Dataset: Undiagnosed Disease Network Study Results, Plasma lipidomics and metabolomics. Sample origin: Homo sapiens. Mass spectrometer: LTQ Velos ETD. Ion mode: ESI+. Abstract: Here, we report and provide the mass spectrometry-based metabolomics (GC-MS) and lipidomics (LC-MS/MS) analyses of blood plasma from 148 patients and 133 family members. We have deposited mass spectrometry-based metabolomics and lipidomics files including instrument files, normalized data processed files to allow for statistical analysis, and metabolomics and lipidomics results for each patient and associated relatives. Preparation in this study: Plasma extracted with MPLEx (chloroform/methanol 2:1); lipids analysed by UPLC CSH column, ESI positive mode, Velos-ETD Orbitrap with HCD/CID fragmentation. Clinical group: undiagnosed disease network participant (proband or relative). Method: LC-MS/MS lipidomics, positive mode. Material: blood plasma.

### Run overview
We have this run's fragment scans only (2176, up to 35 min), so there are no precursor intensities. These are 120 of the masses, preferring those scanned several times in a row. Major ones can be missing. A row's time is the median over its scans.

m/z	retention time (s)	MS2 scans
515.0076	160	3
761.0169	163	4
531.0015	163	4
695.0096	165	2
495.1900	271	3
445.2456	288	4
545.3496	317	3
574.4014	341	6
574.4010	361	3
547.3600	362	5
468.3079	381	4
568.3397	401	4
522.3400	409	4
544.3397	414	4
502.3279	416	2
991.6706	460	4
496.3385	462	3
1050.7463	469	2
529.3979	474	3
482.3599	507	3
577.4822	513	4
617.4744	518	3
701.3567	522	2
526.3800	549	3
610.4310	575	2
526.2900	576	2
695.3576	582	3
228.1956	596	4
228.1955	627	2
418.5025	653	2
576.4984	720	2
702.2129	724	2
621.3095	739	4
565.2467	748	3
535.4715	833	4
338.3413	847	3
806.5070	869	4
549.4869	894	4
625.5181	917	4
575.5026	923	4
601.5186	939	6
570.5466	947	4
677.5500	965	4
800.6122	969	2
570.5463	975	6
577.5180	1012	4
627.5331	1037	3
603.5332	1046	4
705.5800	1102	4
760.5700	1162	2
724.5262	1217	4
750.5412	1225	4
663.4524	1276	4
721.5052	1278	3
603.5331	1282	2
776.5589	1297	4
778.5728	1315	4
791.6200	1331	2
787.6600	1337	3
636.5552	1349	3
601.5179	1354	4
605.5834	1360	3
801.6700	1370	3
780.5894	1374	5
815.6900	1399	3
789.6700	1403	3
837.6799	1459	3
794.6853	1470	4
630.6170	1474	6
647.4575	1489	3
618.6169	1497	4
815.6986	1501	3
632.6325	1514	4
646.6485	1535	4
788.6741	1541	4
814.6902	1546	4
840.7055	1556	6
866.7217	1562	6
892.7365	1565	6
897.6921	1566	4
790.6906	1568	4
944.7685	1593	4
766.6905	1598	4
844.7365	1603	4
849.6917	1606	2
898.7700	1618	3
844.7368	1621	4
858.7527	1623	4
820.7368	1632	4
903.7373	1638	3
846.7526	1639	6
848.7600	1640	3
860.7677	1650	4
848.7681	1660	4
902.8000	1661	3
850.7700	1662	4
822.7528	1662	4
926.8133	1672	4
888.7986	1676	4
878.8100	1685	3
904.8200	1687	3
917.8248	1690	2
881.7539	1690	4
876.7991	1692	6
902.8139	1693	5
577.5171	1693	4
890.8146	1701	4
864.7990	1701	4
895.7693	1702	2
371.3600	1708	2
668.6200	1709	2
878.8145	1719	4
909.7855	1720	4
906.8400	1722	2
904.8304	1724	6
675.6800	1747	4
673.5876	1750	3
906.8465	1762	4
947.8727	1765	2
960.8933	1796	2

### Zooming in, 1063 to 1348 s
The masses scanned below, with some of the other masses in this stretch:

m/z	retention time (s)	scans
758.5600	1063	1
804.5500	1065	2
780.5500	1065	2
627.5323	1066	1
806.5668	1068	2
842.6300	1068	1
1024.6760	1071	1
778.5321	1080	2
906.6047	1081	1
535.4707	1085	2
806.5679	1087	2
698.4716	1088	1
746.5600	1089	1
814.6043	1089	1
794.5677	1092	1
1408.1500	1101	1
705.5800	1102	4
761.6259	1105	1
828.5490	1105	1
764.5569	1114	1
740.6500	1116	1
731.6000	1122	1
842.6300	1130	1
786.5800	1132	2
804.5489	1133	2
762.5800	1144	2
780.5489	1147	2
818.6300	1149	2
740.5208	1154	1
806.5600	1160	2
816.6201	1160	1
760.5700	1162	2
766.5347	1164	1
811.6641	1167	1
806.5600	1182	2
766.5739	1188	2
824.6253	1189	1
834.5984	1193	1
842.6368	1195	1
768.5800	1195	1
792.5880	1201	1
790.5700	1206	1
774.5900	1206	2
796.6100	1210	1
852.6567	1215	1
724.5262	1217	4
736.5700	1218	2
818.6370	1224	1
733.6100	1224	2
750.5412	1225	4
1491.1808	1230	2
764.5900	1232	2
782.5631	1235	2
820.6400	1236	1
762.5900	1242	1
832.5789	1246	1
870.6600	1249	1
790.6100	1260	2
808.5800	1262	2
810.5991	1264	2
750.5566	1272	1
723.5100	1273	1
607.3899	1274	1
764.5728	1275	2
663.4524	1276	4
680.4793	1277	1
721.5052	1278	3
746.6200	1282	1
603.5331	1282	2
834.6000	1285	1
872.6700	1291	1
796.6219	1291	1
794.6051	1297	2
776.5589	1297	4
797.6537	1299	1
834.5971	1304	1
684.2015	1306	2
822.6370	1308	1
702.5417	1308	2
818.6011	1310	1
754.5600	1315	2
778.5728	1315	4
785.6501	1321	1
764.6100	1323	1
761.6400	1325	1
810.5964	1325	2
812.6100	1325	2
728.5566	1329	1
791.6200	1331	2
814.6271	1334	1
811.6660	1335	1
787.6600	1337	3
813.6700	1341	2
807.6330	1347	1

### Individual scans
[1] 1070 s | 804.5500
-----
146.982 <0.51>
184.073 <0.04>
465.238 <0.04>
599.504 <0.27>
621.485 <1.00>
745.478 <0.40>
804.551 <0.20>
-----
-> Ion C44H80NNaO8P+, likely [M+Na]+ of C44H80NO8P; structure open. Class: Glycerophospholipids.
Peak formulas, by exact mass: 146.982 C2H5NaO4P+; 599.504 C39H67O4+; 745.478 C41H71NaO8P+ (C3H9N lost); 804.551 precursor

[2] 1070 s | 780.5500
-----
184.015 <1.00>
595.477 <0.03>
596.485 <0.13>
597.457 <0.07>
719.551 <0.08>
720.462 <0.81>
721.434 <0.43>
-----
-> Likely the lipid PC 36:5 (C44H78NO8P, [M+H]+). Much of the strong signal is not assigned to this ion.

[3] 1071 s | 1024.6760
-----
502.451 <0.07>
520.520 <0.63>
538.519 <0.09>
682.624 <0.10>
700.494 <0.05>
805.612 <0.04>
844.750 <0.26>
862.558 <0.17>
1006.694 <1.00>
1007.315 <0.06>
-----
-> Ion formula probably C52H98NO18+. Much of the strong signal is not assigned to this ion.

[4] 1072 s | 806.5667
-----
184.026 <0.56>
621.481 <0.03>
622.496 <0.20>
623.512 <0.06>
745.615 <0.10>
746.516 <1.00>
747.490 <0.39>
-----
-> Ion formula probably C46H81NO8P+. This scan alone may not settle the call.

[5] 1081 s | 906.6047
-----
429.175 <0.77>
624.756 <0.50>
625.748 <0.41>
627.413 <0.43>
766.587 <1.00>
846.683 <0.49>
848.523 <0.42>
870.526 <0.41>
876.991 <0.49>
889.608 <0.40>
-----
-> Ion formula probably C47H89NO13P+. Another ion of the same compound would help confirm this.

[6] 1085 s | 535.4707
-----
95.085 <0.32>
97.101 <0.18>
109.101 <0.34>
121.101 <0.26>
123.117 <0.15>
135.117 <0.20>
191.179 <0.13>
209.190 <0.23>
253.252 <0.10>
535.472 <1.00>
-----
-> The ion is C34H63O4+. Class: Glycerolipids.
Peak formulas, by exact mass: 95.085 C7H11+; 97.101 C7H13+; 109.101 C8H13+; 121.101 C9H13+; 123.117 C9H15+; 135.117 C10H15+; 191.179 C14H23+; 209.190 C14H25O+; 253.252 C17H33O+; 535.472 precursor

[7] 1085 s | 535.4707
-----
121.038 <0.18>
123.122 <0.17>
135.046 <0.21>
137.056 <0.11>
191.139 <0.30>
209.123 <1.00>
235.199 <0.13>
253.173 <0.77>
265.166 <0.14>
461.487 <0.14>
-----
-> Ion formula probably C34H63O4+. This scan alone may not settle the call.

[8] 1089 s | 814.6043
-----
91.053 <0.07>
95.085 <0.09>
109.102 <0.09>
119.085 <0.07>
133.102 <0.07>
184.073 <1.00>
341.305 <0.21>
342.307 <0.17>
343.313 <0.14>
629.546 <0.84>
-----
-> Small ions: 119.085 C9H11+, 109.102 C8H13+, 95.085 C7H11+.

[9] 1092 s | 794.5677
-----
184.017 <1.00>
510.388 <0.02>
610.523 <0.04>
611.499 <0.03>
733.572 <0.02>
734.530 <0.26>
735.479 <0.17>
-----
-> Ion formula probably C45H81NO8P+. This scan alone may not settle the call.

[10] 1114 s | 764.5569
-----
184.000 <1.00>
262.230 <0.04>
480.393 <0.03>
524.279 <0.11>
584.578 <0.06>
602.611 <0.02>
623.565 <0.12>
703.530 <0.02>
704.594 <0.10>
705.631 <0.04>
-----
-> Likely the lipid PC O-36:6 (C44H78NO7P, [M+H]+). This scan alone may not settle the call.
Peak formulas, by exact mass: 184.000 C3H7NO6P+; 524.279 C27H43NO7P+; 584.578 C40H74NO+; 623.565 C42H73NO2+•

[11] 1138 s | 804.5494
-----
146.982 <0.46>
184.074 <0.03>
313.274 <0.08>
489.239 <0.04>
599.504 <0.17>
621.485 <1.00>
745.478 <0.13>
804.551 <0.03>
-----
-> Ion C44H80NNaO8P+, likely [M+Na]+ of C44H80NO8P; structure open. Class: Glycerophospholipids.
Peak formulas, by exact mass: 146.982 C2H5NaO4P+; 313.274 C19H37O3+; 489.239 C25H39NaO6P+; 599.504 C39H67O4+; 745.478 C41H71NaO8P+ (C3H9N lost); 804.551 precursor

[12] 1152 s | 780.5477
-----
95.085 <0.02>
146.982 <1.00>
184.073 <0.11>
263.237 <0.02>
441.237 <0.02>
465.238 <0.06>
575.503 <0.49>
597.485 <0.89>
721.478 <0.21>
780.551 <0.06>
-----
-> Ion C42H80NNaO8P+, likely [M+Na]+ of C42H80NO8P; structure open. Class: Glycerophospholipids.
Peak formulas, by exact mass: 146.982 C2H5NaO4P+; 465.238 C23H39NaO6P+; 721.478 C39H71NaO8P+ (C3H9N lost); 780.551 precursor

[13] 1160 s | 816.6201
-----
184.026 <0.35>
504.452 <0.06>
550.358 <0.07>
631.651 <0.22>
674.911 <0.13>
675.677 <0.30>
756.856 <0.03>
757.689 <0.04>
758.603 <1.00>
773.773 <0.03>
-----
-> Ion formula probably C44H87N3O8P+. Another ion of the same compound would help confirm this.
Peak formulas, by exact mass: 631.651 C42H83N2O+; 758.603 C43H85NO7P+ (CH2N2O lost)

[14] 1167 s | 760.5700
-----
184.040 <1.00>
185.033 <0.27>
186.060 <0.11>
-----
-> Ion formula probably C45H78NO8+. This scan alone may not settle the call.

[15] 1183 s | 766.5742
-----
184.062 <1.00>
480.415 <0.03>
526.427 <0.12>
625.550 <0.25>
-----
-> Ion formula probably C44H81NO7P+.

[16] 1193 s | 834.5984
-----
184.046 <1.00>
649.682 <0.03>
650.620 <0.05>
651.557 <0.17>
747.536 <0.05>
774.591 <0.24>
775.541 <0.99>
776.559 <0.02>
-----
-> Ion formula probably C48H85NO8P+. This scan alone may not settle the call.

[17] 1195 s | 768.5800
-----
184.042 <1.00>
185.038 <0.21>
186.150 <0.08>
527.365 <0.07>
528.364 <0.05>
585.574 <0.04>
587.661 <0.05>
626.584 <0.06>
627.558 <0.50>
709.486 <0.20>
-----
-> Ion formula probably C44H81NO7P+. What was isolated is the M+2 isotope of that ion.

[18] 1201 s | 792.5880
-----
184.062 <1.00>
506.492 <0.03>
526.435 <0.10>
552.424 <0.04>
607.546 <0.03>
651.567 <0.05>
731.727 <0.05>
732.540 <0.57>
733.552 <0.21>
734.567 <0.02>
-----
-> Ion formula probably C46H83NO7P+. This scan alone may not settle the call.

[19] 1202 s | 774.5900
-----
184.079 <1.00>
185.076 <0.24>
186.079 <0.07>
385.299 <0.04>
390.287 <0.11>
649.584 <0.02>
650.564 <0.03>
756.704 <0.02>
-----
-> Ion formula probably C46H80NO8+. This scan alone may not settle the call. Much of the strong signal is not assigned to this ion.

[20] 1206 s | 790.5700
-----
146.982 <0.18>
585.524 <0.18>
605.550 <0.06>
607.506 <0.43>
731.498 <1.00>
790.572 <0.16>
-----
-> Ion C44H82NNaO7P+, likely [M+Na]+ of C44H82NO7P; structure open. Class: Glycerophospholipids.
Peak formulas, by exact mass: 146.982 C2H5NaO4P+; 605.550 C39H73O4+; 731.498 C41H73NaO7P+ (C3H9N lost); 790.572 precursor

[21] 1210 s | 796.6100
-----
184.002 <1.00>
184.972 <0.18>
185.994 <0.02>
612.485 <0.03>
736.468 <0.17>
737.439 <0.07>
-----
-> Ion formula probably C46H85NO7P+. What was isolated is the M+2 isotope of that ion.

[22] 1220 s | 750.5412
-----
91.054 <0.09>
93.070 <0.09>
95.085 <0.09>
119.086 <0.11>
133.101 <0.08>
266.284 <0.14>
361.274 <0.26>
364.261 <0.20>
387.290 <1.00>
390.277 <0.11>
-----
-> The ion is C43H77NO7P+. Class: Glycerophospholipids.
Peak formulas, by exact mass: 91.054 C7H7+; 93.070 C7H9+; 95.085 C7H11+; 119.086 C9H11+; 133.101 C10H13+; 266.284 C18H36N+; 361.274 C23H37O3+; 364.261 C18H39NO4P+; 387.290 C25H39O3+; 390.277 C20H41NO4P+

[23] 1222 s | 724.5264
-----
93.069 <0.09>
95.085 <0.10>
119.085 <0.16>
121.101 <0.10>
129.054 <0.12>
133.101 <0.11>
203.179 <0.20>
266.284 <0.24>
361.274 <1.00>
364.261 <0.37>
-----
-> The ion is C41H75NO7P+. Class: Glycerophospholipids.
Peak formulas, by exact mass: 93.069 C7H9+; 95.085 C7H11+; 119.085 C9H11+; 121.101 C9H13+; 129.054 C6H9O3+; 133.101 C10H13+; 203.179 C15H23+; 266.284 C18H36N+; 361.274 C23H37O3+; 364.261 C18H39NO4P+

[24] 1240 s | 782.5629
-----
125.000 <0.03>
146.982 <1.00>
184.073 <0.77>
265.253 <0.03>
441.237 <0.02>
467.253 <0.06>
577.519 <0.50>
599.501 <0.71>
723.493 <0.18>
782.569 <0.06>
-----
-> [M+Na]+ of PC 34:1, C42H82NO8P.
Peak formulas, by exact mass: 146.982 C2H5NaO4P+; 467.253 C23H41NaO6P+; 577.519 C37H69O4+; 723.493 C39H73NaO8P+ (C3H9N lost); 782.569 precursor

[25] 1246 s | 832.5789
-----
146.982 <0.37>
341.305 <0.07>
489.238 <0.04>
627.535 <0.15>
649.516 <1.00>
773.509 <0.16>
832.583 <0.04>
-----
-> Tentatively the lipid PC 38:4 (C46H84NO8P, [M+Na]+).
Peak formulas, by exact mass: 146.982 C2H5NaO4P+; 341.305 C21H41O3+; 627.535 C41H71O4+; 773.509 C43H75NaO8P+ (C3H9N lost); 832.583 precursor

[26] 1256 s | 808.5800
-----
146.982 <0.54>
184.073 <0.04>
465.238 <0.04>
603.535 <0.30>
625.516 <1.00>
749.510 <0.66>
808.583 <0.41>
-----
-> Ion formula probably C44H84NNaO8P+. Class: Glycerophospholipids.
Peak formulas, by exact mass: 146.982 C2H5NaO4P+; 603.535 C39H71O4+; 749.510 C41H75NaO8P+ (C3H9N lost); 808.583 precursor

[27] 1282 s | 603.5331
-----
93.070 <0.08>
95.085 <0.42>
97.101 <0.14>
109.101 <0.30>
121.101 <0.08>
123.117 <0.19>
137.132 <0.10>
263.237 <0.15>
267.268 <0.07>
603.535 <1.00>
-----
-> Ion C39H71O4+, likely [M+H-H2O]+ of C39H72O5; structure open. Class: Glycerolipids.
Peak formulas, by exact mass: 93.070 C7H9+; 95.085 C7H11+; 97.101 C7H13+; 109.101 C8H13+; 121.101 C9H13+; 123.117 C9H15+; 137.132 C10H17+; 263.237 C18H31O+; 267.268 C18H35O+; 603.535 precursor

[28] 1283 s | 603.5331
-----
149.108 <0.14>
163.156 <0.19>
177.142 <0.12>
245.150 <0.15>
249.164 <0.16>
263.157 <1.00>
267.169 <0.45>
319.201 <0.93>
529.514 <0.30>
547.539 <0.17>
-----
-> The ion is C39H71O4+. This scan alone may not settle the call.

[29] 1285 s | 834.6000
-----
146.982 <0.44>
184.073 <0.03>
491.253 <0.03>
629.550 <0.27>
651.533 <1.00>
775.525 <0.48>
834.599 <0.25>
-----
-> Ion formula probably C46H86NNaO8P+. Class: Glycerophospholipids.
Peak formulas, by exact mass: 146.982 C2H5NaO4P+; 629.550 C41H73O4+; 775.525 C43H77NaO8P+ (C3H9N lost); 834.599 precursor

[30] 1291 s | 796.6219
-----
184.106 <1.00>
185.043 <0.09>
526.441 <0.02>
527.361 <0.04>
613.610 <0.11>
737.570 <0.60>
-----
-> Ion formula probably C46H87NO7P+. This scan alone may not settle the call. Much of the strong signal is not assigned to this ion.

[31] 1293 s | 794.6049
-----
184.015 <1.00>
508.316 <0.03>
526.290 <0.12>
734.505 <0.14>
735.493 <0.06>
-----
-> Tentatively the lipid PC 38:3 (C46H86NO8P, [M+H-H2O]+). This scan alone may not settle the call.
Peak formulas, by exact mass: 184.015 C7H7NO3P+; 526.290 C27H45NO7P+

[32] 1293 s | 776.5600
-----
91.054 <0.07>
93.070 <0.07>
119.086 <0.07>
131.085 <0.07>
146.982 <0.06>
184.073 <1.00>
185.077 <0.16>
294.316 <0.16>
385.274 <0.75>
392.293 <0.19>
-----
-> The ion is C45H79NO7P+. Class: Glycerophospholipids.
Peak formulas, by exact mass: 91.054 C7H7+; 93.070 C7H9+; 119.086 C9H11+; 131.085 C10H11+; 184.073 C5H15NO4P+; 294.316 C20H40N+; 385.274 C25H37O3+; 392.293 C20H43NO4P+

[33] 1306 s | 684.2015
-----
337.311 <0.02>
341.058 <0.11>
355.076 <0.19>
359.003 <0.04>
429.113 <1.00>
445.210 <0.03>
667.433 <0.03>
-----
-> Reads as siloxane background ion. This scan alone may not settle the call.

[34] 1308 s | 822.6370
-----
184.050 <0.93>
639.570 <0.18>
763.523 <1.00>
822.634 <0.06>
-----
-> Ion formula probably C48H89NO7P+. This scan alone may not settle the call.
Peak formulas, by exact mass: 639.570 C43H75O3+; 822.634 precursor

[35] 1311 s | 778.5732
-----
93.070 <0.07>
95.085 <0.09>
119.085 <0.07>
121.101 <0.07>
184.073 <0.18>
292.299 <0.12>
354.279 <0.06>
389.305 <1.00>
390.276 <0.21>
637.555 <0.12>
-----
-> The ion is C45H81NO7P+. Class: Glycerophospholipids.
Peak formulas, by exact mass: 93.070 C7H9+; 95.085 C7H11+; 119.085 C9H11+; 121.101 C9H13+; 184.073 C5H15NO4P+; 292.299 C20H38N+; 354.279 C24H36NO+; 389.305 C25H41O3+; 390.276 C20H41NO4P+; 637.555 C43H73O3+

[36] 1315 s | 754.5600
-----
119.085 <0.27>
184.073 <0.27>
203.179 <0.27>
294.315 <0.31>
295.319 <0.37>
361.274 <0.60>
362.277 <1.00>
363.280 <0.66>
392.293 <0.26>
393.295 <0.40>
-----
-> Small ions: 119.085 C9H11+.

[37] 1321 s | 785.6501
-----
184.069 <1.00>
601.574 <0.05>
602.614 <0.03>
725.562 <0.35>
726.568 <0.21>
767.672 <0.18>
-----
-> Ion formula probably C45H90N2O6P+.

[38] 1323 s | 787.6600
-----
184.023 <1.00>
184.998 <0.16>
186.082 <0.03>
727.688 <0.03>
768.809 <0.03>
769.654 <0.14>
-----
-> Ion formula probably C45H90N2O6P+. What was isolated is the M+2 isotope of that ion.

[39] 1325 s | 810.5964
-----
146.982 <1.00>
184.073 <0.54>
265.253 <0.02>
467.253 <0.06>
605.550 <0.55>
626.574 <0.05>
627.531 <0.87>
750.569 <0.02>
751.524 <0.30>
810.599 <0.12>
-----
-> The ion is C44H86NNaO8P+. This scan alone may not settle the call.
Peak formulas, by exact mass: 146.982 C2H5NaO4P+; 467.253 C23H41NaO6P+; 751.524 C41H77NaO8P+ (C3H9N lost); 810.599 precursor

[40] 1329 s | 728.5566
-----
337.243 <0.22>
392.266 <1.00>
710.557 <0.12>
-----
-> The ion is C41H79NO7P+. This scan alone may not settle the call.

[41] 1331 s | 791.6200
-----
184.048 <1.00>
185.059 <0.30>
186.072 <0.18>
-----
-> Ion formula probably C47H84NO8+. What was isolated is the M+1 isotope of that ion.

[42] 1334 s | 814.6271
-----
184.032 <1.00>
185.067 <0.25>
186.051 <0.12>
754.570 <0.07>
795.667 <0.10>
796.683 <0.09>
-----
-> Ion formula probably C46H89NO8P+. This scan alone may not settle the call.

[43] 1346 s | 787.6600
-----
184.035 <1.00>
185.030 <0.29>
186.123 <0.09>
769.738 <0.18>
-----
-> Ion formula probably C45H90N2O6P+. What was isolated is the M+2 isotope of that ion.

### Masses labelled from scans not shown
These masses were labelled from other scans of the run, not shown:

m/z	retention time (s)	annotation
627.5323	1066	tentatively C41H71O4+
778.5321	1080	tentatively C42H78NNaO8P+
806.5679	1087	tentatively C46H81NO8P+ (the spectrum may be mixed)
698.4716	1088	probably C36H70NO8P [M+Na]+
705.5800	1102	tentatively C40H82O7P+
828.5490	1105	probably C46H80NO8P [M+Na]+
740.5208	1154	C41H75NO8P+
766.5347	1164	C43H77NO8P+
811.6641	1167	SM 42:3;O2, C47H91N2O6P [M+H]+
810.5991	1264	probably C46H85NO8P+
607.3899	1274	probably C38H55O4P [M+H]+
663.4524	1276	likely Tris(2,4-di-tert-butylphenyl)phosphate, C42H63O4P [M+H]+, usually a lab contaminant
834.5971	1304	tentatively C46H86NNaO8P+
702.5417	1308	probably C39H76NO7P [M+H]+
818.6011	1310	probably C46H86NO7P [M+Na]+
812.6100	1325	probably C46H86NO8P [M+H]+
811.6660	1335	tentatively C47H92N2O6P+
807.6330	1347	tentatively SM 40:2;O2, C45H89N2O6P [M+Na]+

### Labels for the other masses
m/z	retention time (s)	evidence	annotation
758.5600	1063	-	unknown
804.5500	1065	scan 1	probably C44H80NO8P [M+Na]+
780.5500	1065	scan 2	likely PC 36:5, C44H78NO8P [M+H]+ (the spectrum may be mixed)
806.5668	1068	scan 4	tentatively C46H81NO8P+
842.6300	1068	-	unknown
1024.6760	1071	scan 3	tentatively C52H98NO18+ (the spectrum may be mixed)
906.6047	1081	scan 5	tentatively C47H89NO13P+
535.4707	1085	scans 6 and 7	C34H63O4+
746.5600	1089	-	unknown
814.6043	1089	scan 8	unknown
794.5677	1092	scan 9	tentatively C45H81NO8P+
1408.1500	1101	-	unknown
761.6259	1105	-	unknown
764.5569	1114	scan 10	likely PC O-36:6, C44H78NO7P [M+H]+
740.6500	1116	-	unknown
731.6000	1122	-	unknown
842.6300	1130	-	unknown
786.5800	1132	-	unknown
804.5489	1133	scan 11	probably C44H80NO8P [M+Na]+
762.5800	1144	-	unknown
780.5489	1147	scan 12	probably C42H80NO8P [M+Na]+
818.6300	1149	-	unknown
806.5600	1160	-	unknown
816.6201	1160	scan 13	tentatively C44H87N3O8P+
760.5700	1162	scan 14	tentatively C45H78NO8+
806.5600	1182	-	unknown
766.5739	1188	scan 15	tentatively C44H81NO7P+
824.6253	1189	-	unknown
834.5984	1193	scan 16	tentatively C48H85NO8P+
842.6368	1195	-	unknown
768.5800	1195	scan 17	perhaps an isotope peak of C44H81NO7P+
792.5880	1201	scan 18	tentatively C46H83NO7P+
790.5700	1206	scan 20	probably C44H82NO7P [M+Na]+
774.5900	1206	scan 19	tentatively C46H80NO8+ (the spectrum may be mixed)
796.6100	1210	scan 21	perhaps an isotope peak of C46H85NO7P+
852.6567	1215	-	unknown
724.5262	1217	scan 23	C41H75NO7P+
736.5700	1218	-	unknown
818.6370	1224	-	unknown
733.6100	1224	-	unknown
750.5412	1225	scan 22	C43H77NO7P+
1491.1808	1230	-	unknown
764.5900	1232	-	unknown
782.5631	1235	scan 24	PC 34:1, C42H82NO8P [M+Na]+
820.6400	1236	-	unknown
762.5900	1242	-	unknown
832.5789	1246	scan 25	tentatively PC 38:4, C46H84NO8P [M+Na]+
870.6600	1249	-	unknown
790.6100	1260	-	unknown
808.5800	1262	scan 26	tentatively C44H84NNaO8P+
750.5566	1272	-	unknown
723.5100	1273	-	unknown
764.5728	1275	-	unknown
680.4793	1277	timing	probably [M+NH4]+ of the molecule that gives 663.4524 (likely Tris(2,4-di-tert-butylphenyl)phosphate), usually a lab contaminant
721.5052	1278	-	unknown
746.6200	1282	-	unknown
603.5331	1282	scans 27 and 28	probably C39H72O5 [M+H-H2O]+
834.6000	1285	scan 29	tentatively C46H86NNaO8P+
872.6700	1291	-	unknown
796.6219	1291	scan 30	tentatively C46H87NO7P+ (the spectrum may be mixed)
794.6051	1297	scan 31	tentatively PC 38:3, C46H86NO8P [M+H-H2O]+
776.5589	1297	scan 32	C45H79NO7P+
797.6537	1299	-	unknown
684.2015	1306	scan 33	probably a siloxane background ion
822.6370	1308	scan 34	tentatively C48H89NO7P+
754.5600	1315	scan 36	unknown
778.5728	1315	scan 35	C45H81NO7P+
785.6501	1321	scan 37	tentatively C45H90N2O6P+
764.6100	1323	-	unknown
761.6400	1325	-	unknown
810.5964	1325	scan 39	probably C44H86NNaO8P+
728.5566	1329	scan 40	probably C41H79NO7P+
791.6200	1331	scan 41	perhaps an isotope peak of C47H84NO8+
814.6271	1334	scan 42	tentatively C46H89NO8P+
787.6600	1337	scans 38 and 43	perhaps an isotope peak of C45H90N2O6P+
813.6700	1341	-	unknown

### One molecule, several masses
- At 1276 s, 2 masses probably come from one molecule, likely Tris(2,4-di-tert-butylphenyl)phosphate (C42H63O4P), usually a lab contaminant: 663.4524 [M+H]+ and 680.4793 [M+NH4]+.